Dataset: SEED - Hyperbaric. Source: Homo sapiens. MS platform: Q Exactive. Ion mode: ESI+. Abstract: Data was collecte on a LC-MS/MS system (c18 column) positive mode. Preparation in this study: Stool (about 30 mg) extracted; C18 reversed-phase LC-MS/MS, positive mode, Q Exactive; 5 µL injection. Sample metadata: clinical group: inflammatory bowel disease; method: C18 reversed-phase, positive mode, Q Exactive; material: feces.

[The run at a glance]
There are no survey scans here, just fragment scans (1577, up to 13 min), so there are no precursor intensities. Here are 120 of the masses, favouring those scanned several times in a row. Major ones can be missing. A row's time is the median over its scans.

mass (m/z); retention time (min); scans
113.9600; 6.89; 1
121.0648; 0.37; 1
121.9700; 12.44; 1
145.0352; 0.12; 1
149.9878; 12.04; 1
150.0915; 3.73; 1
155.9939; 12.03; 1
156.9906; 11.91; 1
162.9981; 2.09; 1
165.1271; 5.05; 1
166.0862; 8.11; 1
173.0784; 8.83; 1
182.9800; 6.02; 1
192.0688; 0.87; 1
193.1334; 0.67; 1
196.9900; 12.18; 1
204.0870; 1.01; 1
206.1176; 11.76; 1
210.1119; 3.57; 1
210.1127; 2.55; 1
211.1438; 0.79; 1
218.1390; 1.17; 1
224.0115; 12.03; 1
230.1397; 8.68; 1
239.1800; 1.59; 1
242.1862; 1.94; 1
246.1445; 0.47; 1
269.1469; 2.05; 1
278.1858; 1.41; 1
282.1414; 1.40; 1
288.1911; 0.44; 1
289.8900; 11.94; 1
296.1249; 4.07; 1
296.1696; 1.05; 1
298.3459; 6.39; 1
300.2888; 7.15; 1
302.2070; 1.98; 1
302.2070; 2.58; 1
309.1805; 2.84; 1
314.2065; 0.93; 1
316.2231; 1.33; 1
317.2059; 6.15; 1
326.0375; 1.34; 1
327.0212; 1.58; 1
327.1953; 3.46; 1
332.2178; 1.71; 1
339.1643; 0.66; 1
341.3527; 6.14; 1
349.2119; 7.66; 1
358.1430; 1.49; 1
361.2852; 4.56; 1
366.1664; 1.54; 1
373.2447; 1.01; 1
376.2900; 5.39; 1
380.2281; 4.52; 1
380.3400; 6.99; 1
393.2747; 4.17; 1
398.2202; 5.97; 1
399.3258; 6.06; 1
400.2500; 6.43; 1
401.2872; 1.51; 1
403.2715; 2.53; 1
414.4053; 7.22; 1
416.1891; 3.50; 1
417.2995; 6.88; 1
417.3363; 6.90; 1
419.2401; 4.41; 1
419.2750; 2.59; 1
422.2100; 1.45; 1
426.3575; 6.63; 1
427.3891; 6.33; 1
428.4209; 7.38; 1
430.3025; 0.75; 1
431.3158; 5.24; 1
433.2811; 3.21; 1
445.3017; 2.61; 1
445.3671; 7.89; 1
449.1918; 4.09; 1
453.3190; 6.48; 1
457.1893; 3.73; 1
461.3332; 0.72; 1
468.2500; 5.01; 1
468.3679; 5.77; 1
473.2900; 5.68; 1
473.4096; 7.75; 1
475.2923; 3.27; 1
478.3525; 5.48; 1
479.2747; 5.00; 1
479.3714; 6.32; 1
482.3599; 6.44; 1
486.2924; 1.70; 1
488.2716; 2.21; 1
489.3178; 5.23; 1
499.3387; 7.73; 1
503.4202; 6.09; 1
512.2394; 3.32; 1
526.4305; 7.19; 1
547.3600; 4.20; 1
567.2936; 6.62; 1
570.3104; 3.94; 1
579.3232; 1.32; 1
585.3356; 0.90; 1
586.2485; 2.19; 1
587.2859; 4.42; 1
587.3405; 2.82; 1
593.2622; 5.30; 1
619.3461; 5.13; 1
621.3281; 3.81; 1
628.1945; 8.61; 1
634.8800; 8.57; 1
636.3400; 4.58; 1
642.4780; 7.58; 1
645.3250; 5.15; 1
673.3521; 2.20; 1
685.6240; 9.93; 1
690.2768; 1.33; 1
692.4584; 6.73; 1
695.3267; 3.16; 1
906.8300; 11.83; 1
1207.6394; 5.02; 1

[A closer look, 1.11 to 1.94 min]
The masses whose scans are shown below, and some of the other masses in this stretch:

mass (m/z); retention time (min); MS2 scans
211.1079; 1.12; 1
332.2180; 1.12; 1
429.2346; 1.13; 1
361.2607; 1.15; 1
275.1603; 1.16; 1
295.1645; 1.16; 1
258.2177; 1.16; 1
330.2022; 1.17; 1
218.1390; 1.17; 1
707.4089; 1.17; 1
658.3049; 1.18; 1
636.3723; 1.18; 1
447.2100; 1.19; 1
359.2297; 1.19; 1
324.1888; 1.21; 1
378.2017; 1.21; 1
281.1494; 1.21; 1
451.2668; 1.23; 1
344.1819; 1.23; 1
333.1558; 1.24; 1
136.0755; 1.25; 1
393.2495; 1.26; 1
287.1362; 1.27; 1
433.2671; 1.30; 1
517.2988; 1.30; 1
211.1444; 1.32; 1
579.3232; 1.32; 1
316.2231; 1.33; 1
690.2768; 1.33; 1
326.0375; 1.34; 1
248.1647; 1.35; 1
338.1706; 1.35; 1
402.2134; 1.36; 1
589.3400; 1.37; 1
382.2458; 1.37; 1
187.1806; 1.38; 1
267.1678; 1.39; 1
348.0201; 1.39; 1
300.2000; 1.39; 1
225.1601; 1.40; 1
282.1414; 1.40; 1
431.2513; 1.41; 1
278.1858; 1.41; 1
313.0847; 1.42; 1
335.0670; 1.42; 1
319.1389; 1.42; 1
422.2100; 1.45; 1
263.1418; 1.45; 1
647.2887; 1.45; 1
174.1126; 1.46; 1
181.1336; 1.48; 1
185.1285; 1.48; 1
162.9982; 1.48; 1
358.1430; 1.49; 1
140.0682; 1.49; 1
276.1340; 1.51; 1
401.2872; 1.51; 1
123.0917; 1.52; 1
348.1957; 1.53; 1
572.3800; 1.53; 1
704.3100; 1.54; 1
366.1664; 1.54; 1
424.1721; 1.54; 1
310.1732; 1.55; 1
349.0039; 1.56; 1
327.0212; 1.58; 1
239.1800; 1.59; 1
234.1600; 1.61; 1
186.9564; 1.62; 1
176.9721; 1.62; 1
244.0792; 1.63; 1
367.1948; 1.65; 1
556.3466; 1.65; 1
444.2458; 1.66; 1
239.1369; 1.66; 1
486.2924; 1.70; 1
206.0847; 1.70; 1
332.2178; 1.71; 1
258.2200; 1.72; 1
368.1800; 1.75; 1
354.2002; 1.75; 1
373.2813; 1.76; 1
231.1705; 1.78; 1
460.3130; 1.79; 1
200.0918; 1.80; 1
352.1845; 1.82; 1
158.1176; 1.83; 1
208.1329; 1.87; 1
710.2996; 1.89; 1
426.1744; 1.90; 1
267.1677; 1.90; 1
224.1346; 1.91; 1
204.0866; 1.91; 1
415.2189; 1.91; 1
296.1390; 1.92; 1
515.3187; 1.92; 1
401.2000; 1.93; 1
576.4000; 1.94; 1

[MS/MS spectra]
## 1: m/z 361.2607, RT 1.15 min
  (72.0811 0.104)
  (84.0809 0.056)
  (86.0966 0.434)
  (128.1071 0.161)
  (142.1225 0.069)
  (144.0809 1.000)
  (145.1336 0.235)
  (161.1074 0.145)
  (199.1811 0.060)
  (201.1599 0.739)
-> Low-mass fragments fit 161.1074 C10H13N2+, 145.1336 C7H17N2O+, 144.0809 C10H10N+, 142.1225 C8H16NO+, 128.1071 C7H14NO+, 86.0966 C5H12N+, 84.0809 C5H10N+, 72.0811 C4H10N+. No confident formula. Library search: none.

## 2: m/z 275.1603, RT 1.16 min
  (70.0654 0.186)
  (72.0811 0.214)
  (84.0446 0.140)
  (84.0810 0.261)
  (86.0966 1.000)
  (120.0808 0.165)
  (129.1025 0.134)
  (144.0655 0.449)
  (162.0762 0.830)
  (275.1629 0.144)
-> Level 3: related to the [M+H]+ ion of Leu-Glu, CC(C)CC(N)C(=O)NC(CCC(=O)O)C(=O)O, with +CH2 (+14.0157 Da). Likely C12H22N2O5, observed as [M+H]+. The scaffold is a hypothesis.
Peaks: 275.1629 = C12H23N2O5+ precursor | 162.0762 = C6H12NO4+ | 144.0655 = C6H10NO3+ | 129.1025 = C6H13N2O+ | 86.0966 = C5H12N+ | 84.0810 = C5H10N+ | 84.0446 = C4H6NO+ | 72.0811 = C4H10N+ | 70.0654 = C4H8N+

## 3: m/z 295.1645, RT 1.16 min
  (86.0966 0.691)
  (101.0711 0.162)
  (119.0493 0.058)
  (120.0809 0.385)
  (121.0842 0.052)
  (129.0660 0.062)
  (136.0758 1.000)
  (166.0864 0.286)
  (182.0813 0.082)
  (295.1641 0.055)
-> C15H22N2O4, [M+H]+: H-Tyr-Leu-OH or an isomer (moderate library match). C(CC(C)C)(NC(=O)C(N)Cc1ccc(O)cc1)C(=O)O. Belongs to Organic acids and derivatives > Carboxylic acids and derivatives.
Peaks: 295.1641 = C15H23N2O4+ precursor | 166.0864 = C9H12NO2+ | 136.0758 = C8H10NO+ | 120.0809 = C8H10N+ | 119.0493 = C8H7O+ | 86.0966 = C5H12N+

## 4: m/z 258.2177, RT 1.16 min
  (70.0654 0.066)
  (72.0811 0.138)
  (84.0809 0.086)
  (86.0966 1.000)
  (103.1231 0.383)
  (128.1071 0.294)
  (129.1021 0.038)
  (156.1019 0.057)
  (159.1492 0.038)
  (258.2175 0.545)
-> Ion C13H28N3O2+, likely [M+H]+ of C13H27N3O2; structure open. Class: Carboxylic acids and derivatives.
Peaks: 258.2175 = C13H28N3O2+ precursor | 156.1019 = C8H14NO2+ | 128.1071 = C7H14NO+ | 103.1231 = C5H15N2+ | 86.0966 = C5H12N+ | 84.0809 = C5H10N+ | 72.0811 = C4H10N+ | 70.0654 = C4H8N+
Possible structures for C13H27N3O2 [M+H]+ (probability): CC(=O)NC(CC(C)C)C(=O)NCCCCCN (in silico), p=10% | CCC(C)C(NC(C)=O)C(=O)NCCCCCN (in silico), p=8% | none of these, p=82%

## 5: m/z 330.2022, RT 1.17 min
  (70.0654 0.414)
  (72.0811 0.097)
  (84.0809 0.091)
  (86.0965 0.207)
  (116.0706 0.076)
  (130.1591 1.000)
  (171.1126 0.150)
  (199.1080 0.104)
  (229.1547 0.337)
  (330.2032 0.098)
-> Ion C15H28N3O5+, likely [M+H]+ of C15H27N3O5; structure open.
Peaks: 330.2032 = C15H28N3O5+ precursor | 229.1547 = C11H21N2O3+ | 199.1080 = C9H15N2O3+ | 171.1126 = C8H15N2O2+ | 130.1591 = C8H20N+ | 116.0706 = C5H10NO2+ | 86.0965 = C5H12N+ | 84.0809 = C5H10N+ | 72.0811 = C4H10N+ | 70.0654 = C4H8N+
Possible structures for C15H27N3O5 [M+H]+ (probability): Thr-Pro-Ile, CCC(C)C(NC(=O)C1CCCN1C(=O)C(N)C(C)O)C(=O)O, p=30% | Thr-Pro-Leu, CC(C)CC(NC(=O)C1CCCN1C(=O)C(N)C(C)O)C(=O)O, p=14% | none of these, p=56%

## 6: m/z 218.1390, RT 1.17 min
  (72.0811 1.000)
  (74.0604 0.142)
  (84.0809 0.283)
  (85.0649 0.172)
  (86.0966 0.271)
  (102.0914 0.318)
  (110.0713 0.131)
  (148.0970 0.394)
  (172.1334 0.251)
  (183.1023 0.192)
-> The ion is C10H20NO4+. Class: Carboxylic acids and derivatives.
Peaks: 183.1023 = C10H15O3+ | 172.1334 = C9H18NO2+ | 148.0970 = C6H14NO3+ | 102.0914 = C5H12NO+ | 86.0966 = C5H12N+ | 85.0649 = C5H9O+ | 84.0809 = C5H10N+ | 74.0604 = C3H8NO+ | 72.0811 = C4H10N+

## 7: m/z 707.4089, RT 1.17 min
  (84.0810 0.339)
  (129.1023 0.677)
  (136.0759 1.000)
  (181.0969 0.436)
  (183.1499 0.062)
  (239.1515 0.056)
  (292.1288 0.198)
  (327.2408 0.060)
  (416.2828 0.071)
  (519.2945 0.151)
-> Ion C33H55N8O9+, likely [M+H]+ of C33H54N8O9; structure open. Class: Carboxylic acids and derivatives.
Peaks: 416.2828 = C14H38N7O7+ | 292.1288 = C14H18N3O4+ | 183.1499 = C10H19N2O+ | 181.0969 = C9H13N2O2+ | 136.0759 = C8H10NO+ | 129.1023 = C6H13N2O+ | 84.0810 = C5H10N+
Possible structures for C33H54N8O9 [M+H]+ (probability): CC(NC(=O)C(NC(=O)C(NC(=O)C(CCCCN)NC(=O)C(CCC(N)=O)NC(=O)C(N)Cc1ccc(O)cc1)C(C)C)C(C)C)C(=O)O (in silico), p=19% | none of these, p=81%

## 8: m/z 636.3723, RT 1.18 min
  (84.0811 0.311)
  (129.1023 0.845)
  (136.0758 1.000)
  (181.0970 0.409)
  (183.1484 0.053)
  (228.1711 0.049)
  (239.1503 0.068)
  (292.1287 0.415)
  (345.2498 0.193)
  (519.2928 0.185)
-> Ion C30H50N7O8+, likely [M+H]+ of C30H49N7O8; structure open. Class: Carboxylic acids and derivatives.
Peaks: 519.2928 = C25H39N6O6+ | 345.2498 = C16H33N4O4+ | 292.1287 = C14H18N3O4+ | 239.1503 = C11H19N4O2+ | 228.1711 = C11H22N3O2+ | 183.1484 = C10H19N2O+ | 181.0970 = C9H13N2O2+ | 136.0758 = C8H10NO+ | 129.1023 = C6H13N2O+ | 84.0811 = C5H10N+
Possible structures for C30H49N7O8 [M+H]+ (probability): CC(C)C(NC(=O)C(NC(=O)C(CCCCN)NC(=O)C(CCC(N)=O)NC(=O)C(N)Cc1ccc(O)cc1)C(C)C)C(=O)O (in silico), p=22% | none of these, p=78%

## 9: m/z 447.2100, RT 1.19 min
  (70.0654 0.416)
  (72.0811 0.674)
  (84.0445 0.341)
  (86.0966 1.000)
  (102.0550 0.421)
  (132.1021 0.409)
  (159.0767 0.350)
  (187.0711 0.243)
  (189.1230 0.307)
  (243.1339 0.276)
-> Ion C18H31N4O9+, likely [M+H]+ of C18H30N4O9; structure open. Class: Polypeptides.
Peaks: 243.1339 = C11H19N2O4+ | 189.1230 = C8H17N2O3+ | 187.0711 = C7H11N2O4+ | 159.0767 = C6H11N2O3+ | 132.1021 = C6H14NO2+ | 102.0550 = C4H8NO2+ | 86.0966 = C5H12N+ | 84.0445 = C4H6NO+ | 72.0811 = C4H10N+ | 70.0654 = C4H8N+

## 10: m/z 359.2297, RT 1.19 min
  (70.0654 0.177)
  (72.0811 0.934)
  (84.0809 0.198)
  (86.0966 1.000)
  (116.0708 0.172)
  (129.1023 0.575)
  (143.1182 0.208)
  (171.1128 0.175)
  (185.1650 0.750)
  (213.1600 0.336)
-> Ion C16H31N4O5+, likely [M+H]+ of C16H30N4O5; structure open. Class: Polypeptides.
Peaks: 213.1600 = C11H21N2O2+ | 185.1650 = C10H21N2O+ | 171.1128 = C8H15N2O2+ | 143.1182 = C7H15N2O+ | 129.1023 = C6H13N2O+ | 116.0708 = C5H10NO2+ | 86.0966 = C5H12N+ | 84.0809 = C5H10N+ | 72.0811 = C4H10N+ | 70.0654 = C4H8N+

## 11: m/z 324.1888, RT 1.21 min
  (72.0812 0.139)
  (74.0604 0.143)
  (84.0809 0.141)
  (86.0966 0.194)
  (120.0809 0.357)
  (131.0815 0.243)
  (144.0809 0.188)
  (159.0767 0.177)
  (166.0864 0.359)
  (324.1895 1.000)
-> Ion C14H27N3NaO4+, likely [M+Na]+ of C14H27N3O4; structure open. This ion alone may not settle the call.
Peaks: 324.1895 = C14H27N3NaO4+ precursor | 166.0864 = C9H12NO2+ | 159.0767 = C6H11N2O3+ | 144.0809 = C10H10N+ | 131.0815 = C5H11N2O2+ | 120.0809 = C8H10N+ | 86.0966 = C5H12N+ | 84.0809 = C5H10N+ | 74.0604 = C3H8NO+ | 72.0812 = C4H10N+

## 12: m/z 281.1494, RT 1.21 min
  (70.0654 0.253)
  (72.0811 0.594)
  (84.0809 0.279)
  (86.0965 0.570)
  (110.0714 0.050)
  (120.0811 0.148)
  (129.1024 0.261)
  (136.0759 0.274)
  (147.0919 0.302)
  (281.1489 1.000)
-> Ion C14H21N2O4+, likely [M+H]+ of C14H20N2O4; structure open. Class: Carboxylic acids and derivatives.
Peaks: 281.1489 = C14H21N2O4+ precursor | 147.0919 = C9H11N2+ | 136.0759 = C8H10NO+ | 129.1024 = C6H13N2O+ | 120.0811 = C8H10N+ | 86.0965 = C5H12N+ | 84.0809 = C5H10N+ | 72.0811 = C4H10N+ | 70.0654 = C4H8N+

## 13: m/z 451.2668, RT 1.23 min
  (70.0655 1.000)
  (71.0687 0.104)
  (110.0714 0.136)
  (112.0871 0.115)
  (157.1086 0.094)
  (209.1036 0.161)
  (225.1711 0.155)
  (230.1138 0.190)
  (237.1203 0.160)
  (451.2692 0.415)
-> Ion formula probably C21H35N6O5+.
Peaks: 451.2692 = C21H35N6O5+ precursor | 237.1203 = C7H17N4O5+ | 230.1138 = C9H16N3O4+ | 225.1711 = C11H21N4O+ | 209.1036 = C9H13N4O2+ | 157.1086 = C6H13N4O+ | 112.0871 = C5H10N3+ | 110.0714 = C5H8N3+ | 70.0655 = C4H8N+
Possible structures for C21H34N6O5 [M+H]+ (probability): Arg-Leu-Tyr, CC(C)CC(NC(=O)C(N)CCCN=C(N)N)C(=O)NC(Cc1ccc(O)cc1)C(=O)O, p=15% | arginyl-isoleucyl-tyrosine, CCC(C)C(NC(=O)C(N)CCCNC(=N)N)C(=O)NC(Cc1ccc(O)cc1)C(=O)O, p=9% | none of these, p=76%

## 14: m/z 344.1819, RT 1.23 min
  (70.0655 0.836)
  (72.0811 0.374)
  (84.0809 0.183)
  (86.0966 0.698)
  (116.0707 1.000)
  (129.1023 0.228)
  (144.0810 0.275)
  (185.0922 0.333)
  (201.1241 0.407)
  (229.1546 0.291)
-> Ion C15H26N3O6+, likely [M+H]+ of C15H25N3O6; structure open. Class: Carboxylic acids and derivatives.
Peaks: 229.1546 = C11H21N2O3+ | 201.1241 = C9H17N2O3+ | 185.0922 = C8H13N2O3+ | 144.0810 = C10H10N+ | 129.1023 = C6H13N2O+ | 116.0707 = C5H10NO2+ | 86.0966 = C5H12N+ | 84.0809 = C5H10N+ | 72.0811 = C4H10N+ | 70.0655 = C4H8N+
Possible structures for C15H25N3O6 [M+H]+ (probability): Asp-Ile-Pro, CCC(C)C(NC(=O)C(N)CC(=O)O)C(=O)N1CCCC1C(=O)O, p=6% | Asp-Leu-Pro, CC(C)CC(NC(=O)C(N)CC(=O)O)C(=O)N1CCCC1C(=O)O, p=4% | none of these, p=90%

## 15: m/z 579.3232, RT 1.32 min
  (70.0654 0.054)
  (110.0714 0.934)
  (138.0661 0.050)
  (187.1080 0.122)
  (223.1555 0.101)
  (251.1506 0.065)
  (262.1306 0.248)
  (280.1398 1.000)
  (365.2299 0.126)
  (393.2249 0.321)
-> Low-mass fragments fit 138.0661 C6H8N3O+, 110.0714 C5H8N3+, 70.0654 C4H8N+. No confident formula. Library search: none.

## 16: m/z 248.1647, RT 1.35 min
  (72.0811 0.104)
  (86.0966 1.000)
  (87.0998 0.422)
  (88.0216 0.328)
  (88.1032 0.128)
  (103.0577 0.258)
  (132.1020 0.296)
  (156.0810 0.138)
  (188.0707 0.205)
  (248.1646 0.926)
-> Ion formula probably C15H22NO2+.

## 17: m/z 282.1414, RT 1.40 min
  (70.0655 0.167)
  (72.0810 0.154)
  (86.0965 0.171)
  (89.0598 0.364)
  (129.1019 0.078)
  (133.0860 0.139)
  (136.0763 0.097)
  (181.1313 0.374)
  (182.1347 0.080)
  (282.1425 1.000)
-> Low-mass fragments fit 133.0860 C6H13O3+, 89.0598 C4H9O2+, 86.0965 C5H12N+, 72.0810 C4H10N+, 70.0655 C4H8N+. Tentative formulas, best first: C11H21N3NaO4+, score 0.10. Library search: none.

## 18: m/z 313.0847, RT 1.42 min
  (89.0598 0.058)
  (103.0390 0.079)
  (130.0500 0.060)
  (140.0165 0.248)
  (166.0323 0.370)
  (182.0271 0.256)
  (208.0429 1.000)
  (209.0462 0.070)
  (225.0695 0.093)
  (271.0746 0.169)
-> [M+H]+ of C13H16N2O5S, probably Acetaminophen mercapturate, CC(=O)Nc1ccc(O)c(SCC(NC(C)=O)C(=O)O)c1. Class: Carboxylic acids and derivatives.
Peaks: 271.0746 = C11H15N2O4S+ | 225.0695 = C10H13N2O2S+ | 208.0429 = C10H10NO2S+ | 182.0271 = C8H8NO2S+ | 166.0323 = C8H8NOS+ | 140.0165 = C6H6NOS+ | 130.0500 = C5H8NO3+ | 103.0390 = C4H7O3+ | 89.0598 = C4H9O2+
Possible structures for C13H16N2O5S [M+H]+ (probability): Acetaminophen mercapturate, CC(=O)Nc1ccc(O)c(SCC(NC(C)=O)C(=O)O)c1, p=75% | none of these, p=25%

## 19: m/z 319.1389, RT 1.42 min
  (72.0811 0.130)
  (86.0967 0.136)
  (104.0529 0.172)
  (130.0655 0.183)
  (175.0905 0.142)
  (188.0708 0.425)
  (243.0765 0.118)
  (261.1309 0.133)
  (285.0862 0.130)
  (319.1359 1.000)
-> Low-mass fragments fit 130.0655 C9H8N+, 86.0967 C5H12N+, 72.0811 C4H10N+. No confident formula. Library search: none.

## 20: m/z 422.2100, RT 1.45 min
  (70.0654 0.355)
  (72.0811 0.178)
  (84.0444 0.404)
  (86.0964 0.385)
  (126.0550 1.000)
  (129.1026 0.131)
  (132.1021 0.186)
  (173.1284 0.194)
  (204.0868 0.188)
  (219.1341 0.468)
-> Low-mass fragments fit 173.1284 C8H17N2O2+, 132.1021 C6H14NO2+, 129.1026 C6H13N2O+, 126.0550 C6H8NO2+, 86.0964 C5H12N+, 84.0444 C4H6NO+, 72.0811 C4H10N+, 70.0654 C4H8N+. No confident formula. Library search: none.

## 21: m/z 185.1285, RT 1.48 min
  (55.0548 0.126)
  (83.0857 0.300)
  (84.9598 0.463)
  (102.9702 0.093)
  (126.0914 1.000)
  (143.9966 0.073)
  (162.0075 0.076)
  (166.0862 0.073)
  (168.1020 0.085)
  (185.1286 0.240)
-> Ion C9H17N2O2+, likely [M+H]+ of C9H16N2O2; structure open. This scan alone may not settle the call.
Peaks: 185.1286 = C9H17N2O2+ precursor | 168.1020 = C9H14NO2+ | 126.0914 = C7H12NO+ | 83.0857 = C6H11+ | 55.0548 = C4H7+

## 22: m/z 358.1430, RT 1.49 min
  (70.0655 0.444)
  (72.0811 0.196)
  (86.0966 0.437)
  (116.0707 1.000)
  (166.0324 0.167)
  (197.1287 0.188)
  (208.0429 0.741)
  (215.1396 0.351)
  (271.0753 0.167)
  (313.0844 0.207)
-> Neutral losses: C2H7N to 313.0844. Low-mass fragments fit 116.0707 C5H10NO2+, 86.0966 C5H12N+, 72.0811 C4H10N+, 70.0655 C4H8N+. Tentative formulas, best first: C15H24N3O5S+, score 0.49. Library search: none.

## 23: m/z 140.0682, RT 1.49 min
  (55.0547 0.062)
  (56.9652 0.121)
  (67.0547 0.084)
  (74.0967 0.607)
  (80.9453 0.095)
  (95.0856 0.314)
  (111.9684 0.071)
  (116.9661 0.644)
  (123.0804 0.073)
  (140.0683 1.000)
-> Ion formula probably C5H11NNaO2+. This spectrum alone may not be enough to confirm it. Some main peaks are unassigned, so the spectrum may be mixed.

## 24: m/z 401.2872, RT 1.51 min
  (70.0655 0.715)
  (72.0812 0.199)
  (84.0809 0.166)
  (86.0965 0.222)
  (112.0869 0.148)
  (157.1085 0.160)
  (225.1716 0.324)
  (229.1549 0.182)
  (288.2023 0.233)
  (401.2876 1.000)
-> Tentatively Arg-Ile-Ile, CCC(C)C(NC(=O)C(NC(=O)C(N)CCCN=C(N)N)C(C)CC)C(=O)O or a related isomer (C18H36N6O4, [M+H]+). Class: Polypeptides.
Peaks: 401.2876 = C18H37N6O4+ precursor | 288.2023 = C12H26N5O3+ | 229.1549 = C11H21N2O3+ | 225.1716 = C11H21N4O+ | 157.1085 = C6H13N4O+ | 112.0869 = C5H10N3+ | 86.0965 = C5H12N+ | 84.0809 = C5H10N+ | 72.0812 = C4H10N+ | 70.0655 = C4H8N+
Possible structures for C18H36N6O4 [M+H]+ (probability): Arg-Ile-Ile, CCC(C)C(NC(=O)C(NC(=O)C(N)CCCN=C(N)N)C(C)CC)C(=O)O, p=5% | Arg-Leu-Leu, CC(C)CC(NC(=O)C(CC(C)C)NC(=O)C(N)CCCN=C(N)N)C(=O)O, p=5% | Arg-Leu-Ile, CCC(C)C(NC(=O)C(CC(C)C)NC(=O)C(N)CCCN=C(N)N)C(=O)O, p=4% | none of these, p=86%

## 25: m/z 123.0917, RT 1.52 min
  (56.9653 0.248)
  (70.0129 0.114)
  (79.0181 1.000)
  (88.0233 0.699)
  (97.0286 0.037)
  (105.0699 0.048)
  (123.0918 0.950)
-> Ion formula probably C7H11N2+. This spectrum alone may not be enough to confirm it. Some main peaks are unassigned, so the spectrum may be mixed.

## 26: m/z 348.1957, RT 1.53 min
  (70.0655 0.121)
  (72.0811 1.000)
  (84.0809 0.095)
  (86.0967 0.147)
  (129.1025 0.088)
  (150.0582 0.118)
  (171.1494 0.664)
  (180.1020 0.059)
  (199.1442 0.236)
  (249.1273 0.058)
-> Tentatively Val-Val-Met, CSCCC(NC(=O)C(NC(=O)C(N)C(C)C)C(C)C)C(=O)O or a related isomer (C15H29N3O4S, [M+H]+).
Peaks: 249.1273 = C10H21N2O3S+ | 199.1442 = C10H19N2O2+ | 180.1020 = C10H14NO2+ | 171.1494 = C9H19N2O+ | 150.0582 = C5H12NO2S+ | 129.1025 = C6H13N2O+ | 86.0967 = C5H12N+ | 84.0809 = C5H10N+ | 72.0811 = C4H10N+ | 70.0655 = C4H8N+

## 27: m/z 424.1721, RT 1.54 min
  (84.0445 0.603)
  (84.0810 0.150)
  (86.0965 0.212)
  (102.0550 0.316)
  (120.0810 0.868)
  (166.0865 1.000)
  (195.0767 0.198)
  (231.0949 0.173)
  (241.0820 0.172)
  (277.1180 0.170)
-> Tentatively Glu-Glu-Phe, NC(CCC(=O)O)C(=O)NC(CCC(=O)O)C(=O)NC(Cc1ccccc1)C(=O)O or a related isomer (C19H25N3O8, [M+H]+). Class: Polypeptides.
Peaks: 277.1180 = C14H17N2O4+ | 241.0820 = C10H13N2O5+ | 195.0767 = C9H11N2O3+ | 166.0865 = C9H12NO2+ | 120.0810 = C8H10N+ | 102.0550 = C4H8NO2+ | 86.0965 = C5H12N+ | 84.0810 = C5H10N+ | 84.0445 = C4H6NO+

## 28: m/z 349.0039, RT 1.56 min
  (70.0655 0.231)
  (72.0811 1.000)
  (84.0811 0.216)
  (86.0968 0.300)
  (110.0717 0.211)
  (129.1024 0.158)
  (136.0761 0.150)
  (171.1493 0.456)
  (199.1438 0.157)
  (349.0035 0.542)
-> The ion is C11H10N4NaO4S2+. This ion alone may not settle the call.

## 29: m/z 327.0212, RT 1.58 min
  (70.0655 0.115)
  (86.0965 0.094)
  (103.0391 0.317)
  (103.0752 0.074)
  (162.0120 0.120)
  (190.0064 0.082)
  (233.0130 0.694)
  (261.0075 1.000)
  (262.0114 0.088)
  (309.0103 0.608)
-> [M+H]+ of C11H10N4O4S2; best candidate, uncertain: Hirudonucleodisulfide b, CSc1c(C(O)CO)sc2nc3[nH]c(=O)[nH]c(=O)c3nc12. Class: Pteridines and derivatives.
Peaks: 309.0103 = C11H9N4O3S2+ | 233.0130 = C9H5N4O2S+ | 162.0120 = C7H4N3S+ | 103.0391 = C4H7O3+
Possible structures for C11H10N4O4S2 [M+H]+ (probability): Hirudonucleodisulfide b, CSc1c(C(O)CO)sc2nc3[nH]c(=O)[nH]c(=O)c3nc12, p=66% | none of these, p=34%

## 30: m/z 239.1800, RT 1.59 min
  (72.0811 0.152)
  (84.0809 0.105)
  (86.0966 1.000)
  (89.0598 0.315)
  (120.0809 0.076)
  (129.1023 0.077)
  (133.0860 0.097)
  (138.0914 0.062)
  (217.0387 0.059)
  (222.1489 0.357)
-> No confident formula. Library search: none.

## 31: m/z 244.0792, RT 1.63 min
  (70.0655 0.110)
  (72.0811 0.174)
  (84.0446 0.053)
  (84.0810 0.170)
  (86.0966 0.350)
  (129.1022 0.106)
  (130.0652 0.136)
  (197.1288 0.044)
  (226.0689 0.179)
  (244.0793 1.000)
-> Ion formula probably C8H15NNaO6+. This spectrum alone may not be enough to confirm it.
Peaks: 244.0793 = C8H15NNaO6+ precursor | 226.0689 = C8H13NNaO5+ | 86.0966 = C5H12N+ | 84.0810 = C5H10N+ | 84.0446 = C4H6NO+ | 72.0811 = C4H10N+ | 70.0655 = C4H8N+
Possible structures for C8H15NO6 [M+Na]+ (probability): CN(C=O)C1C(O)OC(CO)C(O)C1O, p=15% | N-acetylglucosamine, CC(=O)NC1C(O)OC(CO)C(O)C1O, p=5% | N-Acetyl-D-Mannosamine, CC(=O)NC(C=O)C(O)C(O)C(O)CO, p=3% | none of these, p=77%

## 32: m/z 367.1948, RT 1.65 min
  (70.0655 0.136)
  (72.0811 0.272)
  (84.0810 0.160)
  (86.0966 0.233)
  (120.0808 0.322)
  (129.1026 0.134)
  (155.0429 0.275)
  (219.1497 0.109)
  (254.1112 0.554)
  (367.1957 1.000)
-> Ion C15H28N4NaO5+, likely [M+Na]+ of C15H28N4O5; structure open.
Peaks: 367.1957 = C15H28N4NaO5+ precursor | 254.1112 = C9H17N3NaO4+ | 219.1497 = C13H19N2O+ | 155.0429 = C4H8N2NaO3+ | 129.1026 = C6H13N2O+ | 120.0808 = C8H10N+ | 86.0966 = C5H12N+ | 84.0810 = C5H10N+ | 72.0811 = C4H10N+ | 70.0655 = C4H8N+

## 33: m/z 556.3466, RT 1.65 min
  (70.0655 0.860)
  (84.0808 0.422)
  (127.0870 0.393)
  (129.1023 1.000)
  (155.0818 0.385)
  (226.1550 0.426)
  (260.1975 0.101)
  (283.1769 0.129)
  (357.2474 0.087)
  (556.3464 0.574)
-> Low-mass fragments fit 155.0818 C7H11N2O2+, 129.1023 C6H13N2O+, 127.0870 C6H11N2O+, 84.0808 C5H10N+, 70.0655 C4H8N+. No confident formula. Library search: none.

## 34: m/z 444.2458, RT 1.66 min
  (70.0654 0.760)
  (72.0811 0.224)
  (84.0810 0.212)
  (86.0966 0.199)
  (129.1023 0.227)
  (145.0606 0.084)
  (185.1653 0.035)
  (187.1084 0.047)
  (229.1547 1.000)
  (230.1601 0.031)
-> Ion formula probably C18H38NO11+. This scan alone may not settle the call.

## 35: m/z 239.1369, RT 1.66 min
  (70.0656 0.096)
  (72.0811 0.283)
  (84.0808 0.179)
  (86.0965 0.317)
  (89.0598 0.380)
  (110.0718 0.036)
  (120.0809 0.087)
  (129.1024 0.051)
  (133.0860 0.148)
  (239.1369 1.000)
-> Ion C10H20N2NaO3+, likely [M+Na]+ of C10H20N2O3; structure open. Class: Carboxylic acids and derivatives. This ion alone may not settle the call.
Peaks: 239.1369 = C10H20N2NaO3+ precursor | 133.0860 = C6H13O3+ | 129.1024 = C6H13N2O+ | 120.0809 = C8H10N+ | 89.0598 = C4H9O2+ | 86.0965 = C5H12N+ | 84.0808 = C5H10N+ | 72.0811 = C4H10N+ | 70.0656 = C4H8N+

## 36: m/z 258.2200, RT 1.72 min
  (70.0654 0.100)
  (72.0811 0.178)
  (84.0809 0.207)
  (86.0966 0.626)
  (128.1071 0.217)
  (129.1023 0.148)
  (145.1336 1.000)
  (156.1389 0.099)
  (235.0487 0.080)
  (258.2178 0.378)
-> Low-mass fragments fit 156.1389 C9H18NO+, 86.0966 C5H12N+, 84.0809 C5H10N+, 72.0811 C4H10N+, 70.0654 C4H8N+. No confident formula. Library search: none.

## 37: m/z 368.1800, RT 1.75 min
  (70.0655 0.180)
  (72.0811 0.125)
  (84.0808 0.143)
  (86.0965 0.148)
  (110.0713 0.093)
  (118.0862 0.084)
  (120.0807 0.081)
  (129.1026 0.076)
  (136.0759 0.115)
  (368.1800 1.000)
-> Ion C17H26N3O6+, likely [M+H]+ of C17H25N3O6; structure open.
Peaks: 368.1800 = C17H26N3O6+ precursor | 136.0759 = C8H10NO+ | 129.1026 = C6H13N2O+ | 120.0807 = C8H10N+ | 118.0862 = C5H12NO2+ | 110.0713 = C5H8N3+ | 86.0965 = C5H12N+ | 84.0808 = C5H10N+ | 72.0811 = C4H10N+ | 70.0655 = C4H8N+

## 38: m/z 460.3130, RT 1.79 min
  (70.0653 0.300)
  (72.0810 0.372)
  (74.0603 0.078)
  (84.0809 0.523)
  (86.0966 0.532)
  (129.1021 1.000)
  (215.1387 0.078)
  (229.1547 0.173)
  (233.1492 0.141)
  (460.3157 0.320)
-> Ion C21H42N5O6+, likely [M+H]+ of C21H41N5O6; structure open.
Peaks: 460.3157 = C21H42N5O6+ precursor | 233.1492 = C10H21N2O4+ | 229.1547 = C11H21N2O3+ | 215.1387 = C10H19N2O3+ | 129.1021 = C6H13N2O+ | 86.0966 = C5H12N+ | 84.0809 = C5H10N+ | 74.0603 = C3H8NO+ | 72.0810 = C4H10N+ | 70.0653 = C4H8N+
Possible structures for C21H41N5O6 [M+H]+ (probability): CC(C)CC(NC(=O)C(NC(=O)C(N)CCCCN)C(C)C)C(=O)NC(C(=O)O)C(C)O (in silico), p=8% | CCC(C)C(NC(=O)C(NC(=O)C(N)CCCCN)C(C)C)C(=O)NC(C(=O)O)C(C)O (in silico), p=3% | none of these, p=89%

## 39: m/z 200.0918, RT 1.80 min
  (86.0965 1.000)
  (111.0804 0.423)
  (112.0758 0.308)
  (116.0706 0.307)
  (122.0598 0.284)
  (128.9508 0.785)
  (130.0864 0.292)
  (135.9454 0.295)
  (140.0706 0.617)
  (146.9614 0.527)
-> Ion C9H14NO4+, likely [M+H]+ of C9H13NO4; structure open. This scan alone may not settle the call.
Peaks: 140.0706 = C7H10NO2+ | 130.0864 = C6H12NO2+ | 122.0598 = C7H8NO+ | 116.0706 = C5H10NO2+ | 112.0758 = C6H10NO+ | 111.0804 = C7H11O+ | 86.0965 = C5H12N+
Possible structures for C9H13NO4 [M+H]+ (probability): 2-(4-acetyl-5-methyl-2-oxopyrrolidin-3-yl)acetic acid, CC(=O)C1C(C)NC(=O)C1CC(=O)O, p=8% | 1-(2-oxobutanoyl)pyrrolidine-2-carboxylic acid, CCC(=O)C(=O)N1CCCC1C(=O)O, p=8% | none of these, p=84%

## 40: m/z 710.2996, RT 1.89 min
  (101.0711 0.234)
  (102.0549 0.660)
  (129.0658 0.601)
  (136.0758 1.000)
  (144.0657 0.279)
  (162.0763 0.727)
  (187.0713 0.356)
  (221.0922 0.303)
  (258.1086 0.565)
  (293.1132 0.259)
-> Low-mass fragments fit 162.0763 C6H12NO4+, 144.0657 C6H10NO3+, 136.0758 C8H10NO+, 129.0658 C5H9N2O2+, 102.0549 C4H8NO2+, 101.0711 C4H9N2O+. No confident formula. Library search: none.

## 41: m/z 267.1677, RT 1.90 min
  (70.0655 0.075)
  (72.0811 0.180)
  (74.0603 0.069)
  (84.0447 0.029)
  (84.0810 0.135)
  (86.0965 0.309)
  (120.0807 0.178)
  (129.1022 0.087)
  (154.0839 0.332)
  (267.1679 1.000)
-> Ion C12H24N2NaO3+, likely [M+Na]+ of C12H24N2O3; structure open. Class: Carboxylic acids and derivatives.
Peaks: 267.1679 = C12H24N2NaO3+ precursor | 154.0839 = C6H13NNaO2+ | 129.1022 = C6H13N2O+ | 120.0807 = C8H10N+ | 86.0965 = C5H12N+ | 84.0810 = C5H10N+ | 84.0447 = C4H6NO+ | 74.0603 = C3H8NO+ | 72.0811 = C4H10N+ | 70.0655 = C4H8N+
Possible structures for C12H24N2O3 [M+Na]+ (probability): Isoleucylisoleucine, CCC(C)C(N)C(=O)NC(C(=O)O)C(C)CC, p=6% | H-Ile-Leu-OH, CCC(C)C(N)C(=O)NC(CC(C)C)C(=O)O, p=4% | Leucylleucine, CC(C)CC(N)C(=O)NC(CC(C)C)C(=O)O, p=4% | none of these, p=86%

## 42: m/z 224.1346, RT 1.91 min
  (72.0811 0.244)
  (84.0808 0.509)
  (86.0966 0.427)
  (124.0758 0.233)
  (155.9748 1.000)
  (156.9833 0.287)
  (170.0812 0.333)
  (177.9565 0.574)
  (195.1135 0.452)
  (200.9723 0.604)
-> No confident formula. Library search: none.

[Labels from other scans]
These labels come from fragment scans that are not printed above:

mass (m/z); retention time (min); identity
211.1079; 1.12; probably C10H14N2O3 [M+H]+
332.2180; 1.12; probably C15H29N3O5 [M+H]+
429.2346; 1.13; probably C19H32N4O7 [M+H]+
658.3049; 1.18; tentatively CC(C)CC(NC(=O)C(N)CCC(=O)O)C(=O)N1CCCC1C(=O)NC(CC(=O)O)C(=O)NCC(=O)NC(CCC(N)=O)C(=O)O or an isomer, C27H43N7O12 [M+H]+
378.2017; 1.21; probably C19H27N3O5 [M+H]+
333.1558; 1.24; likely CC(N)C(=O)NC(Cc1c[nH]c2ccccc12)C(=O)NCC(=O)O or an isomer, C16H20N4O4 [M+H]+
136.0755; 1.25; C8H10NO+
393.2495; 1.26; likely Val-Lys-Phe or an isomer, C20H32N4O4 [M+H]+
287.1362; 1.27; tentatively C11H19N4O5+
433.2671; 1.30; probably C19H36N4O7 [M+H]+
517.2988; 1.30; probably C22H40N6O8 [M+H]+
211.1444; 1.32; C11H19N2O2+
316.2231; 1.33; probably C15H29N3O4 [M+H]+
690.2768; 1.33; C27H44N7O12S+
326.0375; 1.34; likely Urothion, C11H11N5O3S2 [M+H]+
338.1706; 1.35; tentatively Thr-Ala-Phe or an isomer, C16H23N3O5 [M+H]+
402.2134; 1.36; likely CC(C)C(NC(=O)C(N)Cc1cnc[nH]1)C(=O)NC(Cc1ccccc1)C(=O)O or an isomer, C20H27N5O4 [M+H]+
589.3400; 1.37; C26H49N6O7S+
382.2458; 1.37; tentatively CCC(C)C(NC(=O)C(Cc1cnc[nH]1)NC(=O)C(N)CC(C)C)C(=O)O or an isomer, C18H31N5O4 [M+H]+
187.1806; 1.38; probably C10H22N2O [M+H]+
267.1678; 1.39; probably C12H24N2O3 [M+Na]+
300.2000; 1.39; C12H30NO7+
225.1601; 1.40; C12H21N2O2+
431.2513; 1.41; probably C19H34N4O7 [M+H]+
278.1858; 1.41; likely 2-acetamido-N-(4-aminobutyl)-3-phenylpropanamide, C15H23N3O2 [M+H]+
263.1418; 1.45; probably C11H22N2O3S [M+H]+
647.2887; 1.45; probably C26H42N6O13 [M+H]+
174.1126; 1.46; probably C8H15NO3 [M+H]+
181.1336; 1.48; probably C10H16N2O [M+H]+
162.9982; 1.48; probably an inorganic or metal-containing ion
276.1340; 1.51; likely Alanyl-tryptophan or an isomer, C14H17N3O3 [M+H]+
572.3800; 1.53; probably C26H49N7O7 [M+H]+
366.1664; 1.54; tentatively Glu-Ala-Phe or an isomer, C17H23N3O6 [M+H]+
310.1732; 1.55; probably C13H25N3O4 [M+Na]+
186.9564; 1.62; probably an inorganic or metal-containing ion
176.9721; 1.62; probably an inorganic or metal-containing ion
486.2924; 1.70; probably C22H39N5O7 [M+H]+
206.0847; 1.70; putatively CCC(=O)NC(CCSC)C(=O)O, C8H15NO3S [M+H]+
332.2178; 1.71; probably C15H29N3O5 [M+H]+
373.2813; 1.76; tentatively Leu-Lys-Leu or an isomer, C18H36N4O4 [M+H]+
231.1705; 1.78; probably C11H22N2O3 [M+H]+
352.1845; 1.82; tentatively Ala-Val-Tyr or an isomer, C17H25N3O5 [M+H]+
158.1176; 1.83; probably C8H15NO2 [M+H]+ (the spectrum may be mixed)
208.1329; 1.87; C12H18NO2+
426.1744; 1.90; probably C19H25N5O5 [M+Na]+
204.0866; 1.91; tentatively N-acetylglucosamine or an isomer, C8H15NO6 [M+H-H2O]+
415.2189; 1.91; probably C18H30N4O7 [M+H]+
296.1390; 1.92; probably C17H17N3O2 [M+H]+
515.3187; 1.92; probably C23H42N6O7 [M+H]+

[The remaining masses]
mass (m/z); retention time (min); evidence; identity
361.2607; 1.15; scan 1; unlabelled
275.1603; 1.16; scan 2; probably C12H22N2O5 [M+H]+
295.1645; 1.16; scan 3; tentatively H-Tyr-Leu-OH or an isomer, C15H22N2O4 [M+H]+
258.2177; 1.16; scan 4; probably C13H27N3O2 [M+H]+
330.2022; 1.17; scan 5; probably C15H27N3O5 [M+H]+
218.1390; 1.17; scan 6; C10H20NO4+
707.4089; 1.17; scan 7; probably C33H54N8O9 [M+H]+
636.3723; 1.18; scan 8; probably C30H49N7O8 [M+H]+
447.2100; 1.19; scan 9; probably C18H30N4O9 [M+H]+
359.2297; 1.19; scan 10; probably C16H30N4O5 [M+H]+
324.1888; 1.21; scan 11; probably C14H27N3O4 [M+Na]+
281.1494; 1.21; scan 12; probably C14H20N2O4 [M+H]+
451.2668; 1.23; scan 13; tentatively C21H35N6O5+
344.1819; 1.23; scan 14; probably C15H25N3O6 [M+H]+
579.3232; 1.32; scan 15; unlabelled
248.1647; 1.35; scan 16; tentatively C15H22NO2+
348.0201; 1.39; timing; probably [M+Na]+ of the molecule that gives 326.0375 (likely Urothion)
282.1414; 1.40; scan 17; unlabelled
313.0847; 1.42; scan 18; likely Acetaminophen mercapturate, C13H16N2O5S [M+H]+
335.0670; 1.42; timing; probably [M+Na]+ of the molecule that gives 313.0847 (likely Acetaminophen mercapturate)
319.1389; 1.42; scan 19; unlabelled
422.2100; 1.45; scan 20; unlabelled
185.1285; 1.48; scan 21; probably C9H16N2O2 [M+H]+
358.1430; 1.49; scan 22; unlabelled
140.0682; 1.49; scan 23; tentatively C5H11NNaO2+ (the spectrum may be mixed)
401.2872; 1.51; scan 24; tentatively Arg-Ile-Ile or an isomer, C18H36N6O4 [M+H]+
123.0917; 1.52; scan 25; tentatively C7H11N2+ (the spectrum may be mixed)
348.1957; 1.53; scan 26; tentatively Val-Val-Met or an isomer, C15H29N3O4S [M+H]+
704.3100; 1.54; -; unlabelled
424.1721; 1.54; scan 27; tentatively Glu-Glu-Phe or an isomer, C19H25N3O8 [M+H]+
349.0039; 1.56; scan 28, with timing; probably [M+Na]+ of the molecule that gives 327.0212 (tentatively Hirudonucleodisulfide b)
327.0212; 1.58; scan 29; tentatively Hirudonucleodisulfide b, C11H10N4O4S2 [M+H]+
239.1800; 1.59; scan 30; unlabelled
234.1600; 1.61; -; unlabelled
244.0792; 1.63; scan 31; tentatively C8H15NNaO6+
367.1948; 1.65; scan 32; probably C15H28N4O5 [M+Na]+
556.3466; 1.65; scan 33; unlabelled
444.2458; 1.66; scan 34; tentatively C18H38NO11+
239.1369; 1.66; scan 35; probably C10H20N2O3 [M+Na]+
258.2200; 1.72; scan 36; unlabelled
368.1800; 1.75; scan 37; probably C17H25N3O6 [M+H]+
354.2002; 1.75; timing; probably [M+Na]+ of the molecule that gives 332.2178 (C15H29N3O5)
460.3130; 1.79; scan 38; probably C21H41N5O6 [M+H]+
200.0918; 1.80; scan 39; probably C9H13NO4 [M+H]+
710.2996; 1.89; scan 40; unlabelled
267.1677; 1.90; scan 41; probably C12H24N2O3 [M+Na]+
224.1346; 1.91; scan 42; unlabelled
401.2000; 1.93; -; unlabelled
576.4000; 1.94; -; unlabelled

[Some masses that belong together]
- At 1.34 min, 2 masses probably come from one molecule, likely Urothion (C11H11N5O3S2): 326.0375 [M+H]+ and 348.0201 [M+Na]+.
- At 1.42 min, 2 masses probably come from one molecule, likely Acetaminophen mercapturate (C13H16N2O5S): 313.0847 [M+H]+ and 335.0670 [M+Na]+.
- At 1.58 min, 2 masses probably come from one molecule, tentatively Hirudonucleodisulfide b (C11H10N4O4S2): 327.0212 [M+H]+ and 349.0039 [M+Na]+.
- At 1.71 min, 2 masses probably come from one molecule, C15H29N3O5: 332.2178 [M+H]+ and 354.2002 [M+Na]+.